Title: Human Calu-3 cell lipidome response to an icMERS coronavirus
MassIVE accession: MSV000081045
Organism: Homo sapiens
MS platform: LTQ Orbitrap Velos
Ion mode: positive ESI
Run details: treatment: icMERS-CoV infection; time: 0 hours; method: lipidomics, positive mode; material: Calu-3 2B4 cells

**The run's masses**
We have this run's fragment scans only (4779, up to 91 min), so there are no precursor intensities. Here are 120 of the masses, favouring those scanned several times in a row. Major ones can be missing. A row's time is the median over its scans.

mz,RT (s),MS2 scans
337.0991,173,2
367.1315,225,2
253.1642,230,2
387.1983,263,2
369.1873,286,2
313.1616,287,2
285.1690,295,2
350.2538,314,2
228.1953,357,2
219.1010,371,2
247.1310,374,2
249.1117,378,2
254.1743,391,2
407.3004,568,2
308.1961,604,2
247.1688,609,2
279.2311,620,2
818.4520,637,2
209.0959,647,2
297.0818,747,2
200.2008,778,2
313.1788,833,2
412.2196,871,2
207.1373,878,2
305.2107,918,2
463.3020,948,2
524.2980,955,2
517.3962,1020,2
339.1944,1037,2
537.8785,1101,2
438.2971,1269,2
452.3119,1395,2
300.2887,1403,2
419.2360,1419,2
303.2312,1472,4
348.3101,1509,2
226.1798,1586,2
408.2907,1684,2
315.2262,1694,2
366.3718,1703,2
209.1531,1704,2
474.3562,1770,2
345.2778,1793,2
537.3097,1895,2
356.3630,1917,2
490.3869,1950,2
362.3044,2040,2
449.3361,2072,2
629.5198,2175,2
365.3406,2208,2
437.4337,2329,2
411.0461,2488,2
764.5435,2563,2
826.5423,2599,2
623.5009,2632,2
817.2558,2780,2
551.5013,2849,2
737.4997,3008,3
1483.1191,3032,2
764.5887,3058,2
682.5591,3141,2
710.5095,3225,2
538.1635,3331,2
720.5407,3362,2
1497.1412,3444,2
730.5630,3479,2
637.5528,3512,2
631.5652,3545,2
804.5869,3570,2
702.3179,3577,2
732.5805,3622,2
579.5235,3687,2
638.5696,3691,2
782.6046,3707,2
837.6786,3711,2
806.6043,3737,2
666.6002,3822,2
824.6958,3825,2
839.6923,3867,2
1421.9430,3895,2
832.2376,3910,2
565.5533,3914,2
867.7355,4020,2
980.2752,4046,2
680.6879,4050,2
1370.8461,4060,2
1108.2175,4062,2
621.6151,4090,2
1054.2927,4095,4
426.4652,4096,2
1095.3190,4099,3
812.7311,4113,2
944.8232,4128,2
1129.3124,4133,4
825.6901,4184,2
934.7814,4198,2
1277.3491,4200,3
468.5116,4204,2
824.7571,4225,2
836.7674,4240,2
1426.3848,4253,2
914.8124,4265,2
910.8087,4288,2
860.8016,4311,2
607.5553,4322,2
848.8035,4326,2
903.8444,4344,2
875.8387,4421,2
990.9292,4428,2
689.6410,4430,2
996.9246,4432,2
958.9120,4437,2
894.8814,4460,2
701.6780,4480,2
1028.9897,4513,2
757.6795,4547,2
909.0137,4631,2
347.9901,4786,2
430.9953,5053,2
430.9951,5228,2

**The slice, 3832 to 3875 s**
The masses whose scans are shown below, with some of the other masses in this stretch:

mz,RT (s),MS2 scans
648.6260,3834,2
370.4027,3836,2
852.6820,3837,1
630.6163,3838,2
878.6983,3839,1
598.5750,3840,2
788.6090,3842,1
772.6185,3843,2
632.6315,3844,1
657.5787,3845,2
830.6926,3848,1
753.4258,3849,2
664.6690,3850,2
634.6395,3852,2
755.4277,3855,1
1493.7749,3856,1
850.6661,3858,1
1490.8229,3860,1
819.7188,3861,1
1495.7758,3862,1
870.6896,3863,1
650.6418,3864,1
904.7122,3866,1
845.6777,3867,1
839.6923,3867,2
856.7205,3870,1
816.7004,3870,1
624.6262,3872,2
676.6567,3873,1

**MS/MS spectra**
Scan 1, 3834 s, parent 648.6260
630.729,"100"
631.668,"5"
Composition C42H82NO3+; not identified further. This scan alone may not settle the call. Some main peaks are unassigned, so the spectrum may be mixed.

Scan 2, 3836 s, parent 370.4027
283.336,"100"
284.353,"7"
Tentative composition C24H52NO+. Estimated probability 0.88.
Assigned peaks: 283.336 = C20H43+ (C4H9NO lost)

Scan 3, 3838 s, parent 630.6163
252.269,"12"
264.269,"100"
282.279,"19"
Tentatively the lipid Cer 42:2;O2 (C42H81NO3, [M+H-H2O]+). Estimated probability 0.67.
Assigned peaks: 252.269 = C17H34N+ | 264.269 = C18H34N+ | 282.279 = C18H36NO+

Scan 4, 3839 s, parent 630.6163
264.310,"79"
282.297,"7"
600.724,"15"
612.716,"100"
Composition C42H80NO2+; not identified further. This scan alone may not settle the call. Some main peaks are unassigned, so the spectrum may be mixed.

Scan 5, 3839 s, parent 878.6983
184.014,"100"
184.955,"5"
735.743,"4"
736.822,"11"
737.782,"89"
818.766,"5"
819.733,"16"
Composition C52H97NO7P+; not identified further. Another ion of the same compound would help confirm this.

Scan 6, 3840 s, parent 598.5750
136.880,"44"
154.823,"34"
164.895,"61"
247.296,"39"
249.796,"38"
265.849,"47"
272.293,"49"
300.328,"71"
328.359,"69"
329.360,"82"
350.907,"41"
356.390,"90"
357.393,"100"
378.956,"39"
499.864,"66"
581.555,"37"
Tentative composition C37H76NO4+.

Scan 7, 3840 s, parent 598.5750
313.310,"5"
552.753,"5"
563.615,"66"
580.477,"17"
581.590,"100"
Tentative composition C37H76NO4+.

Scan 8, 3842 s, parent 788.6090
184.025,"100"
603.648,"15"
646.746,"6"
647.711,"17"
C44H87NO8P+; most likely C44H86NO8P as [M+H]+. No structure assigned. Estimated probability 0.87. Likely class: Glycerophospholipids.
Assigned peaks: 184.025 = C7H6NO5+

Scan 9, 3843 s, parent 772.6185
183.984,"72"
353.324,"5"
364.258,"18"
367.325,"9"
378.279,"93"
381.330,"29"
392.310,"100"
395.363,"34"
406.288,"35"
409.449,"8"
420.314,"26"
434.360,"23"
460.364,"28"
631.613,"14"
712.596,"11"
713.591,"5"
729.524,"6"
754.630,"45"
Tentative composition C44H87NO7P+.

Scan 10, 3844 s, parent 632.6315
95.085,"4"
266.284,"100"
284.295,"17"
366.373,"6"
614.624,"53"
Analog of Cer 42:1;O2; mass difference -18.0106, -H2O. That gives C42H82NO2+. Suggests water lost: an anhydro form, or an in-source dehydration ion of the same compound. Treat the relationship as a lead only.
Assigned peaks: 95.085 = C7H11+ | 266.284 = C18H36N+ | 284.295 = C18H38NO+ | 366.373 = C24H48NO+ | 614.624 = C42H80NO+ (H2O lost)

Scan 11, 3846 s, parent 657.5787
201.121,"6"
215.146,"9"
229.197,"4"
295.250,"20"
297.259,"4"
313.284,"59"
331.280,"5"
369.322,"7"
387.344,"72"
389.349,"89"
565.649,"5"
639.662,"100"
Composition C43H77O4+; not identified further. This scan alone may not settle the call. Some main peaks are unassigned, so the spectrum may be mixed.

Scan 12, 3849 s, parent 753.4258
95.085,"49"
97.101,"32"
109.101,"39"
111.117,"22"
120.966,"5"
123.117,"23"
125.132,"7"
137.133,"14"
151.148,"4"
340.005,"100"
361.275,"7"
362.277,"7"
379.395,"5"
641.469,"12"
Small ions: 137.133 C10H17+, 125.132 C9H17+, 123.117 C9H15+, 111.117 C8H15+, 109.101 C8H13+, 97.101 C7H13+, 95.085 C7H11+. No confident formula. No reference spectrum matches.

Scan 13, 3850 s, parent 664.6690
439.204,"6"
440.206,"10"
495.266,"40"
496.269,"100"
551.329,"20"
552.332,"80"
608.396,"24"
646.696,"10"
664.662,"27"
Likely inorganic or metal-containing ion. This scan alone may not settle the call. Estimated probability 0.78.

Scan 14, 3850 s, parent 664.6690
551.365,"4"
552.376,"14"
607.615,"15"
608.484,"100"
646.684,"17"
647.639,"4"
Likely inorganic or metal-containing ion. This scan alone may not settle the call. Estimated probability 0.78.

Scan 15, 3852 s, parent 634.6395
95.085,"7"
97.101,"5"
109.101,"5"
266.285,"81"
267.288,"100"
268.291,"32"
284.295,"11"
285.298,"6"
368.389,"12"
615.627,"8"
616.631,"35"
Tentative composition C42H82NO2+. The selected precursor is its M+2 isotope peak.

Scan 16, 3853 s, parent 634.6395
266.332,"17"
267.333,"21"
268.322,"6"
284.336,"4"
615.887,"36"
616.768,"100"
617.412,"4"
Tentative composition C42H82NO2+. The selected precursor is its M+2 isotope peak.

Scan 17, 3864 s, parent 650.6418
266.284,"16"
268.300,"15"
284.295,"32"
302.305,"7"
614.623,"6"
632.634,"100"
Tentatively the lipid Cer 42:1;O2 (C42H83NO3, [M+H]+). Estimated probability 0.67.
Assigned peaks: 266.284 = C18H36N+ | 268.300 = C18H38N+ | 284.295 = C18H38NO+ | 302.305 = C18H40NO2+ | 614.623 = C42H80NO+ (2 H2O lost) | 632.634 = C42H82NO2+ (H2O lost)

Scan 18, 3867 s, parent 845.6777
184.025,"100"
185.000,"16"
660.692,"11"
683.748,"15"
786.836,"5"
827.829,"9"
Tentatively the lipid PC 40:1 (C48H94NO8P, [M+H]+). The selected precursor is its M+1 isotope peak. Estimated probability 0.55.

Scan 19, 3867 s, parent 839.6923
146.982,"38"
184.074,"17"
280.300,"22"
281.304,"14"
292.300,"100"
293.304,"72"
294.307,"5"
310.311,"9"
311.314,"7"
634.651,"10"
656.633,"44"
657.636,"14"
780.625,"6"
Tentatively the lipid SM 42:0;O2 (C47H97N2O6P, [M+Na]+). Estimated probability 0.59.
Assigned peaks: 146.982 = C2H5NaO4P+ | 280.300 = C19H38N+ | 292.300 = C20H38N+ | 310.311 = C20H40NO+ | 634.651 = C42H84NO2+ | 780.625 = C44H88NNaO6P+ (C3H9N lost)

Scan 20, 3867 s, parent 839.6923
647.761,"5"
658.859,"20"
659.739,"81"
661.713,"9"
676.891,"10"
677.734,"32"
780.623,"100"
Composition C47H97N2NaO6P+; not identified further. This scan alone may not settle the call.

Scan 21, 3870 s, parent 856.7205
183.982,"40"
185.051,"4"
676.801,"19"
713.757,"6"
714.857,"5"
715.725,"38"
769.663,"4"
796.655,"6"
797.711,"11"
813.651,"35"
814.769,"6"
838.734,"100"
Tentative composition C50H98NO9+. This scan alone may not settle the call. Some main peaks are unassigned, so the spectrum may be mixed.

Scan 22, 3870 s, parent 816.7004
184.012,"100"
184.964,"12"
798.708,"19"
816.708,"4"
Tentative composition C47H96N2O6P+. The selected precursor is its M+1 isotope peak.

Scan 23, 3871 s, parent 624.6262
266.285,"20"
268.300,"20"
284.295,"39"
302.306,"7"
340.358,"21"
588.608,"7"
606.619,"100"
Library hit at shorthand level: Cer 40:0;O2 | C40H81NO3 | [M+H]+. Compound class: ceramide.
Assigned peaks: 266.285 = C18H36N+ | 268.300 = C18H38N+ | 284.295 = C18H38NO+ | 302.306 = C18H40NO2+ | 340.358 = C22H46NO+ | 588.608 = C40H78NO+ (2 H2O lost) | 606.619 = C40H80NO2+ (H2O lost)

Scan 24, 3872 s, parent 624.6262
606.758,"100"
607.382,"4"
Tentative composition C40H82NO3+. Some main peaks are unassigned, so the spectrum may be mixed.

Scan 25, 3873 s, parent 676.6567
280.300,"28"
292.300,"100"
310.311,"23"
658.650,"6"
C44H86NO3+; most likely C44H85NO3 as [M+H]+. No structure assigned. Estimated probability 0.99. Likely class: Sphingolipids.
Assigned peaks: 280.300 = C19H38N+ | 292.300 = C20H38N+ | 310.311 = C20H40NO+ | 658.650 = C44H84NO2+ (H2O lost)

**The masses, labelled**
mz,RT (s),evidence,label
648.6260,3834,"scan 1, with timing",probably [M+H]+ of the molecule that gives 630.6163 (tentatively Cer 42:2;O2)
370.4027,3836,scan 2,tentatively C24H52NO+
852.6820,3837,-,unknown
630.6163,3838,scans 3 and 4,"tentatively Cer 42:2;O2, C42H81NO3 [M+H-H2O]+"
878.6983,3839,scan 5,probably C52H97NO7P+
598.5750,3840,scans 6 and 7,tentatively C37H76NO4+
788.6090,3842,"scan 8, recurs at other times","probably C44H86NO8P [M+H]+ (perhaps background, or a peak's tail)"
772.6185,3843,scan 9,tentatively C44H87NO7P+
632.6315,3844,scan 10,C42H82NO2+
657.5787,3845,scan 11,probably C43H77O4+ (the spectrum may be mixed)
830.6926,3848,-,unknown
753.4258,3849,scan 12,unknown
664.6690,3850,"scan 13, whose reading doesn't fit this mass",unknown
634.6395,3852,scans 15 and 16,perhaps an isotope peak of C42H82NO2+
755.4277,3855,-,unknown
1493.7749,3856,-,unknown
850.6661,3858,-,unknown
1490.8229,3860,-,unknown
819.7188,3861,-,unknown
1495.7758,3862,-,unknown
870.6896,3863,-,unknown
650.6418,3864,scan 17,"tentatively Cer 42:1;O2, C42H83NO3 [M+H]+"
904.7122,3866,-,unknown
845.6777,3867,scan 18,perhaps an isotope peak of C48H95NO8P+
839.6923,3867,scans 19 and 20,"tentatively SM 42:0;O2, C47H97N2O6P [M+Na]+"
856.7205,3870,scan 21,tentatively C50H98NO9+ (the spectrum may be mixed)
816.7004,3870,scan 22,perhaps an isotope peak of C47H96N2O6P+
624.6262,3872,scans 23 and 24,"putatively Cer 40:0;O2, C40H81NO3 [M+H]+"
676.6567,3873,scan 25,probably C44H85NO3 [M+H]+

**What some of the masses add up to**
- At 3838 s, 2 masses probably come from one molecule, tentatively Cer 42:2;O2 (C42H81NO3): 630.6163 [M+H-H2O]+ and 648.6260 [M+H]+.